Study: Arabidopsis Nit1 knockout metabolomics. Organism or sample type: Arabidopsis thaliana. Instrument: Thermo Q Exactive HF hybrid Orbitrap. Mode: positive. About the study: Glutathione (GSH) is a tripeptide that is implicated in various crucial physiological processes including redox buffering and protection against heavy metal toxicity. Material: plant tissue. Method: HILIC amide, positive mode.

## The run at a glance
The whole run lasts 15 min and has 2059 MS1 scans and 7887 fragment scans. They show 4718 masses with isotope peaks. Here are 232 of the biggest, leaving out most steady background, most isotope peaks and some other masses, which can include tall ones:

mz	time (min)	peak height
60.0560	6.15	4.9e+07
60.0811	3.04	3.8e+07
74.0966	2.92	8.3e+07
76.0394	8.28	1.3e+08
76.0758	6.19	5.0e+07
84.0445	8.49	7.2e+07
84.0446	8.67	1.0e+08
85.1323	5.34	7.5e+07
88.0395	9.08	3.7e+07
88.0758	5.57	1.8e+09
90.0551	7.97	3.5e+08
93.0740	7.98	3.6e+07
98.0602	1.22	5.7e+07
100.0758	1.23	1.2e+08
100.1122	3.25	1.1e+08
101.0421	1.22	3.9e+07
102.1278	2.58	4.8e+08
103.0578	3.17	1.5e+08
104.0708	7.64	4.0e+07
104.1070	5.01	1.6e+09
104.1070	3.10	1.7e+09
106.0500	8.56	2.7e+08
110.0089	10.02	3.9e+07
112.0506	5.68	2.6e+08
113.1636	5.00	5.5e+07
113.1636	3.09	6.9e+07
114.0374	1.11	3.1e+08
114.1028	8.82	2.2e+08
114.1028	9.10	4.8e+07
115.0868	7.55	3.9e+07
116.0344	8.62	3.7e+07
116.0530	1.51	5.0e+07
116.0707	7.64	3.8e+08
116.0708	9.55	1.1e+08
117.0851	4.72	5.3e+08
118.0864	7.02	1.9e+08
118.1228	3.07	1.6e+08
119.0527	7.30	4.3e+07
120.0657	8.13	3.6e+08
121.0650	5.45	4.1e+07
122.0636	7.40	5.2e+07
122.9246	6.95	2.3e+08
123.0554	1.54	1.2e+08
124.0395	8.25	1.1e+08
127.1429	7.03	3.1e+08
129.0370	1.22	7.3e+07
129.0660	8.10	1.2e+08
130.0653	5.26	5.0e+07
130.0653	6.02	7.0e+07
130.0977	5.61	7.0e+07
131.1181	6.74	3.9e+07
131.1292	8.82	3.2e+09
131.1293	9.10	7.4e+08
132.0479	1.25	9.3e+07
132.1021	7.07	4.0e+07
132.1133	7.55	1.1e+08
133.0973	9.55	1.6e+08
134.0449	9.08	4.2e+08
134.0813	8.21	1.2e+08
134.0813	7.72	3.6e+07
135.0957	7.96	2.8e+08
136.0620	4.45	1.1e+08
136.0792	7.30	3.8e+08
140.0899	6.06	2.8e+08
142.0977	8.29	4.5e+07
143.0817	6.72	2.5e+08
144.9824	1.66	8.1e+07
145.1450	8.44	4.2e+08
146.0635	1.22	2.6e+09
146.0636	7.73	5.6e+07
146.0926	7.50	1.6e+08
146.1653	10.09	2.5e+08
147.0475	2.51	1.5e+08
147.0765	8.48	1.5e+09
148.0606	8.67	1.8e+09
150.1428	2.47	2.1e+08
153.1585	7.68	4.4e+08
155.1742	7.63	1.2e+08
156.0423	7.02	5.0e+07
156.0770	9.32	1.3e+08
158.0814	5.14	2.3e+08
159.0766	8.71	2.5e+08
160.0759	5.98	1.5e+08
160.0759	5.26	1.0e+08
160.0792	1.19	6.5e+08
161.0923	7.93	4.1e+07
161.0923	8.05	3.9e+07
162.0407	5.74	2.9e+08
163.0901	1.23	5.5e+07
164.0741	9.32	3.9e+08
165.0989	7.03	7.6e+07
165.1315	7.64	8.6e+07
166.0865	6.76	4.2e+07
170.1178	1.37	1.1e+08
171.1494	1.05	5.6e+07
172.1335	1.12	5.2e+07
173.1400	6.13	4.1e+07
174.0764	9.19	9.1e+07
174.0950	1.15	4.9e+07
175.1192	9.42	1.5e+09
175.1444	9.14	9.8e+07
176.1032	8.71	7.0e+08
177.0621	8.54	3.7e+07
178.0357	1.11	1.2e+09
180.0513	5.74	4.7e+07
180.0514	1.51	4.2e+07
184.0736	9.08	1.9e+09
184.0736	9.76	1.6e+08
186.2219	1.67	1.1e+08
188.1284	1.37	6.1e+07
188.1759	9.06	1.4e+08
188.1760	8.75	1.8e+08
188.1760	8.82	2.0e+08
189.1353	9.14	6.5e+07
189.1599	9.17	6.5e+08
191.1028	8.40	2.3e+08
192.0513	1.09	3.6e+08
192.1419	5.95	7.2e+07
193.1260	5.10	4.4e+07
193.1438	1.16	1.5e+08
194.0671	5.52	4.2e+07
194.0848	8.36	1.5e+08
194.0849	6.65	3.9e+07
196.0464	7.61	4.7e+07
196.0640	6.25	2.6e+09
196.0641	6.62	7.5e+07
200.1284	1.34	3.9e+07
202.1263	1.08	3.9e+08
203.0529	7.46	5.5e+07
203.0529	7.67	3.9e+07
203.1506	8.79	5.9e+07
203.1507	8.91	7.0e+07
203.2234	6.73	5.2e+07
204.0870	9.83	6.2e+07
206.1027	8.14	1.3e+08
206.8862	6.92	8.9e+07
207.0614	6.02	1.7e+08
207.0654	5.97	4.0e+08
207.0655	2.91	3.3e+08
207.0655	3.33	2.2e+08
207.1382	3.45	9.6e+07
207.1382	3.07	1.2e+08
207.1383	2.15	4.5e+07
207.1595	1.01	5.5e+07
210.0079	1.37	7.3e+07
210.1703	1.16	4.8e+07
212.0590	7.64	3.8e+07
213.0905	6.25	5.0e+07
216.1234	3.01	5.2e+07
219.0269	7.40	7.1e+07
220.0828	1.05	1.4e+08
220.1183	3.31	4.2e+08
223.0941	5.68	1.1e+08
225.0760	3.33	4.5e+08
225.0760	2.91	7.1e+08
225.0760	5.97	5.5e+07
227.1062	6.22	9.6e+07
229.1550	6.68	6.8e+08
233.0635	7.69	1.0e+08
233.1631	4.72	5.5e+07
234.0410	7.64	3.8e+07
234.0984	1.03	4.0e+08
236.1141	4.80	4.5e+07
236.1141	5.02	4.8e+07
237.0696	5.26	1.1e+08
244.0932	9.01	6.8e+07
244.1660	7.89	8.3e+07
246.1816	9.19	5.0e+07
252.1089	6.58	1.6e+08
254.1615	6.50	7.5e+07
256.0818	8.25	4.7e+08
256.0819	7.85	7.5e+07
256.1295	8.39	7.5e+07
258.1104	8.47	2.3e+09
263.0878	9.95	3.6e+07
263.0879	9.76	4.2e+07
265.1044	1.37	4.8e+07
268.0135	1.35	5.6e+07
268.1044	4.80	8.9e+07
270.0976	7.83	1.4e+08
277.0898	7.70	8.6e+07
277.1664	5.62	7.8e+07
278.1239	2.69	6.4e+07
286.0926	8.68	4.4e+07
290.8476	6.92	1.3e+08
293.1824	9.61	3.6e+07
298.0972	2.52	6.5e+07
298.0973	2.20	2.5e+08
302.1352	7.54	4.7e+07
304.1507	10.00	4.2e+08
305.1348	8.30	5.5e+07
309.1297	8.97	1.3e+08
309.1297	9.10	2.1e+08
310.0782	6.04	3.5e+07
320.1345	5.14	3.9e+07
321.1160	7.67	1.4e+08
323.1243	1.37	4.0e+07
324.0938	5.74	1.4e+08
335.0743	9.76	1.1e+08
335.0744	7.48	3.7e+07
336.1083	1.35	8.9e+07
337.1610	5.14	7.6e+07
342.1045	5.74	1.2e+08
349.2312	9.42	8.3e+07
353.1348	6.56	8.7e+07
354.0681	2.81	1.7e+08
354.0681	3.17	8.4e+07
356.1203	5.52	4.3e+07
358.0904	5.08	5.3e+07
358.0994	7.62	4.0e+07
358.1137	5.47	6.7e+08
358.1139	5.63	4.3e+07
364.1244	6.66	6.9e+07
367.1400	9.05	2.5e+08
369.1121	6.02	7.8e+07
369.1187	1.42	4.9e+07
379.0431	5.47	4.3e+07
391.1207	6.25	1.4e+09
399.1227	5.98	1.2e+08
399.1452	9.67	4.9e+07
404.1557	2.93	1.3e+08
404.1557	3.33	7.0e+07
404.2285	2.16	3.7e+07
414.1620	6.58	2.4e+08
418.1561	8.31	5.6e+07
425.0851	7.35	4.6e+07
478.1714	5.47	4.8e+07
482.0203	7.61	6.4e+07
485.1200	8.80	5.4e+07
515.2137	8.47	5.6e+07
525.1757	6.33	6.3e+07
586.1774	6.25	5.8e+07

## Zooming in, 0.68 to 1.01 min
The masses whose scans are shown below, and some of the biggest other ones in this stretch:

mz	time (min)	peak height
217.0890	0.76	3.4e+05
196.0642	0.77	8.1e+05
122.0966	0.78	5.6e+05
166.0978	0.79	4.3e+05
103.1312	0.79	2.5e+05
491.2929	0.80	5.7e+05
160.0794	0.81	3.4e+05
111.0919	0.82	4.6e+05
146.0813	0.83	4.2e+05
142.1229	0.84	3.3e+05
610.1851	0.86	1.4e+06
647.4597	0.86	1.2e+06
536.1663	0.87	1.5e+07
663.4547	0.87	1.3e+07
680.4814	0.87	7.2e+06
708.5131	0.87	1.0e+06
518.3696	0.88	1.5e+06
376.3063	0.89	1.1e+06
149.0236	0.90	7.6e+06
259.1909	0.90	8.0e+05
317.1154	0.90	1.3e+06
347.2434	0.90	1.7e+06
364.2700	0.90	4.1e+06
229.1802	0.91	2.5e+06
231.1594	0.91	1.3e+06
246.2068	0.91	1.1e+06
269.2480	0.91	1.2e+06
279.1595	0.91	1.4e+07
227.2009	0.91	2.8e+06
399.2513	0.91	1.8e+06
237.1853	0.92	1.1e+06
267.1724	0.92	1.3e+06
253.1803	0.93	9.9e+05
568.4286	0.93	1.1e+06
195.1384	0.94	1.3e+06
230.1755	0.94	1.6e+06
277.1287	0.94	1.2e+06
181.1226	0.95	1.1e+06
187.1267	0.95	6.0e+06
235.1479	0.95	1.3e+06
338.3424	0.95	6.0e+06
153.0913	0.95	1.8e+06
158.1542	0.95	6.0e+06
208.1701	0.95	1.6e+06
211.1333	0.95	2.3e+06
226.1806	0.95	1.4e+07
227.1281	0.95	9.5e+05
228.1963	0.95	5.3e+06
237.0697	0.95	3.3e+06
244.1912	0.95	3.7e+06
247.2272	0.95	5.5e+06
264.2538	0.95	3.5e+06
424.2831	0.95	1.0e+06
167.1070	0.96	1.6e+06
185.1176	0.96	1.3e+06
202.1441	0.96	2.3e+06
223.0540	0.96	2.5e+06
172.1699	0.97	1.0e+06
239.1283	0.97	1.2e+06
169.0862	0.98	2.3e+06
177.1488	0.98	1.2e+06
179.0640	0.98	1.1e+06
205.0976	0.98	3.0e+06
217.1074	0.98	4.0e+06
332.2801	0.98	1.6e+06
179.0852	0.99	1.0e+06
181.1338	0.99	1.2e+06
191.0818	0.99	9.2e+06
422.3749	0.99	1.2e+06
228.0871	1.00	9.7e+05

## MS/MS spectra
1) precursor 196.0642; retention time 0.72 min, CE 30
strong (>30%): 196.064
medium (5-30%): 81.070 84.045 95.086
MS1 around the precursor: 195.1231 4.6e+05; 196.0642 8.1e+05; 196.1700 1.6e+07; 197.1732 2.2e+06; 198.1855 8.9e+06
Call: Ion formula probably C6H14NO4S+. A better scan would help confirm this. (p = 0.87) The spectrum may be mixed.
Peaks: 81.070 C6H9+ | 84.045 C4H6NO+ | 196.064 C6H14NO4S+ (precursor)

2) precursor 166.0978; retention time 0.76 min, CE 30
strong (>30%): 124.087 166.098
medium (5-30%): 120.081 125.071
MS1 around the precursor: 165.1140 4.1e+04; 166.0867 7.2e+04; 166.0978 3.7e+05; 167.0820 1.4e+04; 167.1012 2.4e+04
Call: Likely formula C8H11N3O ([M+H]+, ion C8H12N3O+). (p = 0.86).
Peaks: 124.087 C6H10N3+ | 125.071 C6H9N2O+ | 166.098 C8H12N3O+ (precursor)

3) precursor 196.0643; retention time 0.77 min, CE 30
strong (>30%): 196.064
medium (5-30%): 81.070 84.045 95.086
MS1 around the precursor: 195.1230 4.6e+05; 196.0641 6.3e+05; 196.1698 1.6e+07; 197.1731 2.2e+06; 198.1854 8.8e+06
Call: Ion formula probably C6H14NO4S+. A better scan would help confirm this. (p = 0.87) The spectrum may be mixed.
Peaks: 81.070 C6H9+ | 84.045 C4H6NO+ | 196.064 C6H14NO4S+ (precursor)

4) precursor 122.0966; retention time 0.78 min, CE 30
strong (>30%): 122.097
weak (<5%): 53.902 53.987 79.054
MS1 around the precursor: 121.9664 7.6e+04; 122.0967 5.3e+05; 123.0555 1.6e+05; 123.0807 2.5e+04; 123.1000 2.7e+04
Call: The ion is C8H12N+.

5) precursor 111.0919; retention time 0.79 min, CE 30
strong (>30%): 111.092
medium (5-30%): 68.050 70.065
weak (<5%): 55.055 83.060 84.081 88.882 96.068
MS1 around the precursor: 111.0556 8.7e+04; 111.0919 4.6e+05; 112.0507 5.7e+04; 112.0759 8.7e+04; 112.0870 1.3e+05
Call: The ion is C6H11N2+. (p = 1.00).
Peaks: 55.055 C4H7+ | 68.050 C4H6N+ | 70.065 C4H8N+ | 83.060 C4H7N2+ | 84.081 C5H10N+ | 111.092 C6H11N2+ (precursor)

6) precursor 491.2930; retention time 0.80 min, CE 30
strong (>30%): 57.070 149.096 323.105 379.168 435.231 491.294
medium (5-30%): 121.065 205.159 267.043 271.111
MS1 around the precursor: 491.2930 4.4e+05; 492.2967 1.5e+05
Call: Likely formula C28H43O5P ([M+H]+, ion C28H44O5P+). (p = 0.97).
Peaks: 57.070 C4H9+ | 121.065 C8H9O+ | 149.096 C10H13O+ | 205.159 C14H21O+ | 267.043 C12H12O5P+ | 323.105 C16H20O5P+ | 379.168 C20H28O5P+ | 435.231 C24H36O5P+ | 491.294 C28H44O5P+ (precursor)

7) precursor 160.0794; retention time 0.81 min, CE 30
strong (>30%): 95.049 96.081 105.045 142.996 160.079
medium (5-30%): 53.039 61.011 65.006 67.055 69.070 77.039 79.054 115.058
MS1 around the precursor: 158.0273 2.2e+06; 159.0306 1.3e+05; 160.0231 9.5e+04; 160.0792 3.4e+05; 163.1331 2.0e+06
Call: Tentatively 6-methylsulfinylhexanenitrile, C[S+]([O-])CCCCCC#N or a related isomer (C7H13NOS, [M+H]+). (p = 0.51).
Peaks: 53.039 C4H5+ | 61.011 C2H5S+ | 65.006 CH5OS+ | 67.055 C5H7+ | 69.070 C5H9+ | 77.039 C6H5+ | 79.054 C6H7+ | 95.049 C6H7O+ | 96.081 C6H10N+ | 115.058 C6H11S+ | 160.079 C7H14NOS+ (precursor)
Candidates for C7H13NOS [M+H]+, with the chance of each: 6-methylsulfinylhexanenitrile, C[S+]([O-])CCCCCC#N: 0.37 | 6-(methylthio)hexanenitrile oxide, CSCCCCCC#[N+][O-]: 0.07 | not listed: 0.56

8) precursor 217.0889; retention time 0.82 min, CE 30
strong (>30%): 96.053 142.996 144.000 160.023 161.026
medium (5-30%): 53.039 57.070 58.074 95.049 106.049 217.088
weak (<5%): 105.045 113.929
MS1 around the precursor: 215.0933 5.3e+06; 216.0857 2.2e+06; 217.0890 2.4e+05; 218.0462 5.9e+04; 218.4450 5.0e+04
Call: Reads as magnesium adduct ion (MgC4H16N3O4Na+). (p = 0.55)

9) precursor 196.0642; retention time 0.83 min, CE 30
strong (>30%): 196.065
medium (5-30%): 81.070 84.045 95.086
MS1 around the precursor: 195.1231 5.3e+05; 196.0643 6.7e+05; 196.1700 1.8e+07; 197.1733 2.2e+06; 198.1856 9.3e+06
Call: [M+H]+ of C6H13NO4S, probably MES, O=S(=O)(O)CCN1CCOCC1. A better scan would help confirm this. (p = 0.88) The spectrum may be mixed.
Peaks: 81.070 C6H9+ | 84.045 C4H6NO+ | 196.065 C6H14NO4S+ (precursor)
Candidates for C6H13NO4S [M+H]+, with the chance of each: MES, O=S(=O)(O)CCN1CCOCC1: 0.88 | not listed: 0.12

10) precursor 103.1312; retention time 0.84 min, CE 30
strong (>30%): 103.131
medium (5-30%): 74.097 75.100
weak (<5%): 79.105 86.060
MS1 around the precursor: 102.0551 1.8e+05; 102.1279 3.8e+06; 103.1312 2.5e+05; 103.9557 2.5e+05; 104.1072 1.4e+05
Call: The ion is C6H16N+. What was isolated is the M+1 isotope of that ion.

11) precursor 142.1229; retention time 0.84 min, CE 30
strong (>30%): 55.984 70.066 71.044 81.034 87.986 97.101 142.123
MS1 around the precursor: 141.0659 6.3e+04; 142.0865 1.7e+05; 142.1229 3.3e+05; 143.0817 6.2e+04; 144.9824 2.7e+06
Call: The ion is C8H16NO+.

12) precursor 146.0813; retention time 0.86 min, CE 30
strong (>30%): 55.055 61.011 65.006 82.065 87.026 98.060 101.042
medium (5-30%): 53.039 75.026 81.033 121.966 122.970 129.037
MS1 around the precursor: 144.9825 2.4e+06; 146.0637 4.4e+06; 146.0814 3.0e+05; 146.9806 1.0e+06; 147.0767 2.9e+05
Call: Tentatively N-Isobutyrylglycine, CC(C)C(=O)NCC(=O)O or a related isomer (C6H11NO3, [M+H]+). The spectrum may be mixed.

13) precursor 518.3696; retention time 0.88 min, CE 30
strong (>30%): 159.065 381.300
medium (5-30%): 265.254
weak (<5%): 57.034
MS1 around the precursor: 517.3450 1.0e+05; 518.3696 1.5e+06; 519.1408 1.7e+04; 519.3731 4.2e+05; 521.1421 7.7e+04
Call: The ion is C27H52NO8+. (p = 1.00).
Peaks: 57.034 C3H5O+ | 159.065 C7H11O4+ | 265.254 C18H33O+ | 381.300 C23H41O4+

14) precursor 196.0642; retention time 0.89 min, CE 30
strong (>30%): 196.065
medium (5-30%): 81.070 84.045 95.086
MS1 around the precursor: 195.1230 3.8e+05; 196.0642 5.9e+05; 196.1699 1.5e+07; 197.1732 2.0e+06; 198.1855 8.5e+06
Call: Likely formula C6H13NO4S ([M+H]+, ion C6H14NO4S+). A better scan would help confirm this. (p = 0.79) The spectrum may be mixed.
Peaks: 81.070 C6H9+ | 84.045 C4H6NO+ | 196.065 C6H14NO4S+ (precursor)
Candidates for C6H13NO4S [M+H]+, with the chance of each: MES, O=S(=O)(O)CCN1CCOCC1: 0.10 | not listed: 0.90

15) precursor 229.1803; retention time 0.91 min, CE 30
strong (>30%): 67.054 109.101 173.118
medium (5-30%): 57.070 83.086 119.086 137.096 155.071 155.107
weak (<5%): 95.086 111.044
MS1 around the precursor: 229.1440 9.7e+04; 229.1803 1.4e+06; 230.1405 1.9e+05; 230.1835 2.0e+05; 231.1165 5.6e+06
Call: Likely formula C13H24O3 ([M+H]+, ion C13H25O3+). (p = 0.96).
Peaks: 57.070 C4H9+ | 67.054 C5H7+ | 83.086 C6H11+ | 95.086 C7H11+ | 109.101 C8H13+ | 111.044 C6H7O2+ | 119.086 C9H11+ | 155.107 C9H15O2+ | 173.118 C9H17O3+

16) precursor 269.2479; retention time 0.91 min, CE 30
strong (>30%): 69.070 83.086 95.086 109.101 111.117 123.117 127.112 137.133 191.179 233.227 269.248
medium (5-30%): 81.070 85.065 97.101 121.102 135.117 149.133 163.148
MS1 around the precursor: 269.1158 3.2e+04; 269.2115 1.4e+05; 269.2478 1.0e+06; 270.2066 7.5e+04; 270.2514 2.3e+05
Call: Likely formula C17H32O2 ([M+H]+, ion C17H33O2+). (p = 0.86).
Peaks: 69.070 C5H9+ | 81.070 C6H9+ | 83.086 C6H11+ | 85.065 C5H9O+ | 95.086 C7H11+ | 97.101 C7H13+ | 109.101 C8H13+ | 111.117 C8H15+ | 121.102 C9H13+ | 123.117 C9H15+ | 127.112 C8H15O+ | 135.117 C10H15+ | 137.133 C10H17+ | 191.179 C14H23+ | 233.227 C17H29+ | 269.248 C17H33O2+ (precursor)
Candidates for C17H32O2 [M+H]+, with the chance of each: CC(O)CC1C(C)(O)CCC2C(C)(C)CCCC21C: 0.16 | not listed: 0.84

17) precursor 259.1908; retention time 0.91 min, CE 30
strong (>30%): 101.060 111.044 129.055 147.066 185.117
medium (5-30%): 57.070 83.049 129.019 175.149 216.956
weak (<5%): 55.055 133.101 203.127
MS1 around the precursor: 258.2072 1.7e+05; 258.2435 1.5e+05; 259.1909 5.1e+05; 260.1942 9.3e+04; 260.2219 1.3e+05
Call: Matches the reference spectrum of dibutyladipate. Formula C14H26O4, ion [M+H]+, structure C(CC)COC(=O)CCCCC(=O)OCCCC.
Peaks: 83.049 C5H7O+ | 101.060 C5H9O2+ | 111.044 C6H7O2+ | 129.055 C6H9O3+ | 147.066 C6H11O4+ | 185.117 C10H17O3+ | 203.127 C10H19O4+

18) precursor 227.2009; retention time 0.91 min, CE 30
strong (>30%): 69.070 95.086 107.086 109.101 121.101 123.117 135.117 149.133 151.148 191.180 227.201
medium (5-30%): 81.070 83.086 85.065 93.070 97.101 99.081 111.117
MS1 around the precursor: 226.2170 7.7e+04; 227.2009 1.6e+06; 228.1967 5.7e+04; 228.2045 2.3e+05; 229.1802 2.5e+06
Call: Likely formula C14H26O2 ([M+H]+, ion C14H27O2+). (p = 0.96).
Peaks: 69.070 C5H9+ | 81.070 C6H9+ | 83.086 C6H11+ | 85.065 C5H9O+ | 93.070 C7H9+ | 95.086 C7H11+ | 97.101 C7H13+ | 99.081 C6H11O+ | 107.086 C8H11+ | 109.101 C8H13+ | 111.117 C8H15+ | 121.101 C9H13+ | 123.117 C9H15+ | 149.133 C11H17+ | 151.148 C11H19+ | 191.180 C14H23+ | 227.201 C14H27O2+ (precursor)

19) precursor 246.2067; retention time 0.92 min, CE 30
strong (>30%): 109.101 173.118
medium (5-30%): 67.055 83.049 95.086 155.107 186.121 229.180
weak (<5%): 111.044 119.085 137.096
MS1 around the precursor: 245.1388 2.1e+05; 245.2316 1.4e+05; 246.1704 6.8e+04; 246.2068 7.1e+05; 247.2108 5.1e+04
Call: Appears at about the same time as scan 15, and the two masses fit one molecule, C13H24O3, as [M+H]+ there and [M+NH4]+ here. That would make the ion C13H28NO3+.
Peaks: 67.055 C5H7+ | 83.049 C5H7O+ | 95.086 C7H11+ | 109.101 C8H13+ | 111.044 C6H7O2+ | 119.085 C9H11+ | 173.118 C9H17O3+ | 229.180 C13H25O3+

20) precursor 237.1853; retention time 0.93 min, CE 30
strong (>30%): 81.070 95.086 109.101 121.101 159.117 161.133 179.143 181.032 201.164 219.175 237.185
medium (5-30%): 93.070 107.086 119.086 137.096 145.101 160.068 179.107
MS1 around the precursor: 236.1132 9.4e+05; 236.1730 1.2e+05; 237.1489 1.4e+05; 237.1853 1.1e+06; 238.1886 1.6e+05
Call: Likely formula C15H24O2 ([M+H]+, ion C15H25O2+). (p = 0.92).
Peaks: 81.070 C6H9+ | 93.070 C7H9+ | 95.086 C7H11+ | 107.086 C8H11+ | 109.101 C8H13+ | 119.086 C9H11+ | 121.101 C9H13+ | 137.096 C9H13O+ | 159.117 C12H15+ | 161.133 C12H17+ | 179.107 C11H15O2+ | 179.143 C12H19O+ | 201.164 C15H21+ | 219.175 C15H23O+ | 237.185 C15H25O2+ (precursor)

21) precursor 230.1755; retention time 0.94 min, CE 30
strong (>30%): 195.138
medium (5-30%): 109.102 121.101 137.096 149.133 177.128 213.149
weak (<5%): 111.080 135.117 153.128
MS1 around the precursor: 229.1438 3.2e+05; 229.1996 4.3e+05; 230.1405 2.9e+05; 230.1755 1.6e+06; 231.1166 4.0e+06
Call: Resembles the [M+NH4]+ spectrum of gamma-Decalactone (CCCCCCC1CCC(=O)O1, m/z 188.1645); the precursor differs by +C2H2O. Likely C12H20O3, observed as [M+NH4]+. The scaffold is a hypothesis.
Peaks: 109.102 C8H13+ | 111.080 C7H11O+ | 135.117 C10H15+ | 137.096 C9H13O+ | 153.128 C10H17O+ | 177.128 C12H17O+ | 195.138 C12H19O2+ | 213.149 C12H21O3+

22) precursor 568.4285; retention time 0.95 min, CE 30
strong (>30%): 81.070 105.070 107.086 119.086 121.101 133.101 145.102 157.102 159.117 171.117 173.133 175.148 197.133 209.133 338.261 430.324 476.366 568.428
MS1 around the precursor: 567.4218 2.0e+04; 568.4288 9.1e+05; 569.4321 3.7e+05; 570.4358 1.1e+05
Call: Ion formula probably C36H59NO2P+. This ion alone may not settle the call.

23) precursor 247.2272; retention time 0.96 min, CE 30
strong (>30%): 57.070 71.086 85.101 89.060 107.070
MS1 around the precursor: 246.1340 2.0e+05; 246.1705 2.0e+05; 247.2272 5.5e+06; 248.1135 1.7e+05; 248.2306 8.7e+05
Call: The ion is C14H31O3+. (p = 1.00).
Peaks: 57.070 C4H9+ | 71.086 C5H11+ | 85.101 C6H13+ | 107.070 C4H11O3+

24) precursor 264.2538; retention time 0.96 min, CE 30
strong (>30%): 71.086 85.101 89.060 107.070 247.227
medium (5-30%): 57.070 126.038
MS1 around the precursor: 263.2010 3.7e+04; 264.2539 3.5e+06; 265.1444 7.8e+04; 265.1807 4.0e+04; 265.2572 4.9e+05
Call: Likely formula C14H30O3 ([M+NH4]+, ion C14H34NO3+). (p = 0.96).
Peaks: 57.070 C4H9+ | 71.086 C5H11+ | 85.101 C6H13+ | 107.070 C4H11O3+ | 247.227 C14H31O3+
Candidates for C14H30O3 [M+NH4]+, with the chance of each: 2-(2-decoxyethoxy)ethanol, CCCCCCCCCCOCCOCCO: 0.24 | 2-[2-(8-methylnonoxy)ethoxy]ethanol, CC(C)CCCCCCCOCCOCCO: 0.08 | 2-[2-(7-methylnonoxy)ethoxy]ethanol, CCC(C)CCCCCCOCCOCCO: 0.04 | not listed: 0.64

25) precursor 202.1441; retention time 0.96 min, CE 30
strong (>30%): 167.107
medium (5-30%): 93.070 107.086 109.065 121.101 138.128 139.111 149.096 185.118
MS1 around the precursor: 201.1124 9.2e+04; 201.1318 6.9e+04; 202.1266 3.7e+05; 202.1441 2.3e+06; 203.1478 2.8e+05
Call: The ion is C10H20NO3+. (p = 1.00). Likely class: Lactones.
Peaks: 93.070 C7H9+ | 107.086 C8H11+ | 109.065 C7H9O+ | 121.101 C9H13+ | 139.111 C9H15O+ | 149.096 C10H13O+ | 167.107 C10H15O2+ | 185.118 C10H17O3+

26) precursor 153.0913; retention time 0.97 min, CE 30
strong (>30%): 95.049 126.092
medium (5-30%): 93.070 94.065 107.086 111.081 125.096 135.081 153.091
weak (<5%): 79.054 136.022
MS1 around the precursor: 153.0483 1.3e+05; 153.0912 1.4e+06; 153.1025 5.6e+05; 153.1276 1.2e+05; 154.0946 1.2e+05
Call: The ion is C9H13O2+. May be an in-source fragment. (p = 1.00).
Peaks: 79.054 C6H7+ | 93.070 C7H9+ | 95.049 C6H7O+ | 107.086 C8H11+ | 111.081 C7H11O+ | 125.096 C8H13O+ | 135.081 C9H11O+ | 153.091 C9H13O2+ (precursor)

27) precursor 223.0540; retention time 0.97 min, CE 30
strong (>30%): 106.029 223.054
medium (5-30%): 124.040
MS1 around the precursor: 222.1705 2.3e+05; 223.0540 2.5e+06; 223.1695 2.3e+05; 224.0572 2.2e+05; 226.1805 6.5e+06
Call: Likely formula C10H10N2O2S ([M+H]+, ion C10H11N2O2S+). (p = 0.98).
Peaks: 106.029 C6H4NO+ | 124.040 C6H6NO2+ | 223.054 C10H11N2O2S+ (precursor)
Candidates for C10H10N2O2S [M+H]+, with the chance of each: 3-thiocyanatopropyl pyridine-3-carboxylate, N#CSCCCOC(=O)c1cccnc1: 0.21 | O=C(OCCCN=C=S)c1cccnc1 (in silico): 0.15 | not listed: 0.64

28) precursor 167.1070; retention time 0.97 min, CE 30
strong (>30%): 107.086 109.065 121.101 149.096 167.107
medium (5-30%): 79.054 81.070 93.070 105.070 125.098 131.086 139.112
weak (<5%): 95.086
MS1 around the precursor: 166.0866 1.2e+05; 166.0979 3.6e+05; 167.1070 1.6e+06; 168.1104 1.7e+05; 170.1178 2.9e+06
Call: Appears at about the same time as scan 25, and the two masses fit one molecule, C10H16O3, as [M+NH4]+ there and [M+H-H2O]+ here. The ion is then C10H15O2+.
Peaks: 79.054 C6H7+ | 81.070 C6H9+ | 93.070 C7H9+ | 95.086 C7H11+ | 105.070 C8H9+ | 107.086 C8H11+ | 109.065 C7H9O+ | 121.101 C9H13+ | 131.086 C10H11+ | 139.112 C9H15O+ | 149.096 C10H13O+ | 167.107 C10H15O2+ (precursor)

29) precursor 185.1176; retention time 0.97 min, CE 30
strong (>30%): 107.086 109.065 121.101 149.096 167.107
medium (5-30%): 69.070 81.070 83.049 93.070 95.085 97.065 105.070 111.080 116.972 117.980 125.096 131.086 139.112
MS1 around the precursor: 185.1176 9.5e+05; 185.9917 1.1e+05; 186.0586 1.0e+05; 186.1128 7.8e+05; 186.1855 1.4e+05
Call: Appears at about the same time as scan 25, and together they fit one molecule, C10H16O3, as [M+NH4]+ there and [M+H]+ here. That would make the ion C10H17O3+.
Peaks: 69.070 C5H9+ | 81.070 C6H9+ | 83.049 C5H7O+ | 93.070 C7H9+ | 95.085 C7H11+ | 97.065 C6H9O+ | 105.070 C8H9+ | 107.086 C8H11+ | 109.065 C7H9O+ | 111.080 C7H11O+ | 121.101 C9H13+ | 125.096 C8H13O+ | 131.086 C10H11+ | 139.112 C9H15O+ | 149.096 C10H13O+ | 167.107 C10H15O2+

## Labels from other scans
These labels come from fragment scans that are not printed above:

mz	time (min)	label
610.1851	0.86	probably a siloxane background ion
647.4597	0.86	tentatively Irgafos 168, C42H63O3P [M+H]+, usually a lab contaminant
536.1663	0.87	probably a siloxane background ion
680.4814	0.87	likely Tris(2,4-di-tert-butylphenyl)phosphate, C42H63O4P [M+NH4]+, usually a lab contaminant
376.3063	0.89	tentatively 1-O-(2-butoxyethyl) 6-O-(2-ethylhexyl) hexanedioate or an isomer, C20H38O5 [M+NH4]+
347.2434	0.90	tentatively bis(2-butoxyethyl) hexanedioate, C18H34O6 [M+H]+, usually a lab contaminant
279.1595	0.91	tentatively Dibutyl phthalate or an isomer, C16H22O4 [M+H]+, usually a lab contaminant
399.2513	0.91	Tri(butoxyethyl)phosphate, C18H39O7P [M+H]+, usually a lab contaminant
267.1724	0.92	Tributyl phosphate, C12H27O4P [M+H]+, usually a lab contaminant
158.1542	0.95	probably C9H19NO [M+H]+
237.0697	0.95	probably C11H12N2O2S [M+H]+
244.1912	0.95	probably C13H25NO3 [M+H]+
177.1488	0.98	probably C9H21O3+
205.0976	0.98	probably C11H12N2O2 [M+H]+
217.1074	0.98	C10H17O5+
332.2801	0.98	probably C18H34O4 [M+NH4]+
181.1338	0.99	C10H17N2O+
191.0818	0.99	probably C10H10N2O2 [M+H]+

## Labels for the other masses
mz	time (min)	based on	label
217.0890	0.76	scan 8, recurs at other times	probably a magnesium adduct ion (perhaps background, or a peak's tail)
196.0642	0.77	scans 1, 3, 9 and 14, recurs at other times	likely MES, C6H13NO4S [M+H]+ (the spectrum may be mixed), usually a lab contaminant (perhaps background, or a peak's tail)
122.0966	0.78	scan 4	probably C8H12N+
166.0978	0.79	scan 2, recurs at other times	probably C8H11N3O [M+H]+ (perhaps background, or a peak's tail)
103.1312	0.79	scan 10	perhaps an isotope peak of C6H16N+
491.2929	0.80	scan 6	probably C28H43O5P [M+H]+
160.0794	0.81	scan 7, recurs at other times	tentatively 6-methylsulfinylhexanenitrile or an isomer, C7H13NOS [M+H]+ (perhaps background, or a peak's tail)
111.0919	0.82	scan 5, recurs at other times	C6H11N2+ (perhaps background, or a peak's tail)
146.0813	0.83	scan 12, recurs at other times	tentatively N-Isobutyrylglycine or an isomer, C6H11NO3 [M+H]+ (the spectrum may be mixed) (perhaps background, or a peak's tail)
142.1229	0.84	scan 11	probably C8H16NO+
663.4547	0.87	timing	probably [M+H]+ of the molecule that gives 680.4814 (likely Tris(2,4-di-tert-butylphenyl)phosphate), usually a lab contaminant
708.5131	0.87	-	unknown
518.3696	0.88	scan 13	C27H52NO8+
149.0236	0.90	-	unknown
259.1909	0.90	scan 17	putatively dibutyladipate, C14H26O4 [M+H]+, usually a lab contaminant
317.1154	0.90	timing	probably [M+K]+ of the molecule that gives 279.1595 (tentatively Dibutyl phthalate or an isomer), usually a lab contaminant
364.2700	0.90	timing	probably [M+NH4]+ of the molecule that gives 347.2434 (tentatively bis(2-butoxyethyl) hexanedioate), usually a lab contaminant
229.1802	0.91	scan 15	probably C13H24O3 [M+H]+
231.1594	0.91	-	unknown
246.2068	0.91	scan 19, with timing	probably [M+NH4]+ of the molecule that gives 229.1802 (C13H24O3)
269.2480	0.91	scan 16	probably C17H32O2 [M+H]+
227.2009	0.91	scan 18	probably C14H26O2 [M+H]+
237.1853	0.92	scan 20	probably C15H24O2 [M+H]+
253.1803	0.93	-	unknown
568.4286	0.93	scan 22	tentatively C36H59NO2P+
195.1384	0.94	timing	probably [M+H-H2O]+ of the molecule that gives 230.1755 (C12H20O3)
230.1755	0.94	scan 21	probably C12H20O3 [M+NH4]+
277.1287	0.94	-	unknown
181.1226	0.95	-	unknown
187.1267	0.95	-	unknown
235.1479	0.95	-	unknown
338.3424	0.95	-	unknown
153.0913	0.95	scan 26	C9H13O2+
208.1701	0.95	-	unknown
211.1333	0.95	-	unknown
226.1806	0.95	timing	probably [M+H-H2O]+ of the molecule that gives 244.1912 (C13H25NO3)
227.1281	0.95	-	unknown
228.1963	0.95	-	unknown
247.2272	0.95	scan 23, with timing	probably [M+H]+ of the molecule that gives 264.2538 (C14H30O3)
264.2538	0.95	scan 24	probably C14H30O3 [M+NH4]+
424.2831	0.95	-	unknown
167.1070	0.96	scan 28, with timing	probably [M+H-H2O]+ of the molecule that gives 202.1441 (C10H16O3)
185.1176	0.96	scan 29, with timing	probably [M+H]+ of the molecule that gives 202.1441 (C10H16O3)
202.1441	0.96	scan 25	C10H20NO3+, which with 185.1176 and 167.1070 fits [M+NH4]+ of C10H16O3
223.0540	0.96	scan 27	probably C10H10N2O2S [M+H]+
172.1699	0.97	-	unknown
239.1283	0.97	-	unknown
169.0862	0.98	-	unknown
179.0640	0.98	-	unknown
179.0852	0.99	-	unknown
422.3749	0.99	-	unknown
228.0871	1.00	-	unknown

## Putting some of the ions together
- At 0.87 min, 2 masses probably come from one molecule, likely Tris(2,4-di-tert-butylphenyl)phosphate (C42H63O4P), usually a lab contaminant: 680.4814 [M+NH4]+ and 663.4547 [M+H]+.
- At 0.90 min, 2 masses probably come from one molecule, tentatively bis(2-butoxyethyl) hexanedioate (C18H34O6), usually a lab contaminant: 347.2434 [M+H]+ and 364.2700 [M+NH4]+.
- At 0.91 min, 2 masses probably come from one molecule, tentatively Dibutyl phthalate or an isomer (C16H22O4), usually a lab contaminant: 279.1595 [M+H]+ and 317.1154 [M+K]+.
- At 0.91 min, 2 masses probably come from one molecule, C13H24O3: 229.1802 [M+H]+ and 246.2068 [M+NH4]+.
- At 0.94 min, 2 masses probably come from one molecule, C12H20O3: 230.1755 [M+NH4]+ and 195.1384 [M+H-H2O]+.
- At 0.95 min, 2 masses probably come from one molecule, C14H30O3: 264.2538 [M+NH4]+ and 247.2272 [M+H]+.
- At 0.95 min, 2 masses probably come from one molecule, C13H25NO3: 244.1912 [M+H]+ and 226.1806 [M+H-H2O]+.
- At 0.96 min, 3 masses probably come from one molecule, C10H16O3: 202.1441 [M+NH4]+, 185.1176 [M+H]+ and 167.1070 [M+H-H2O]+.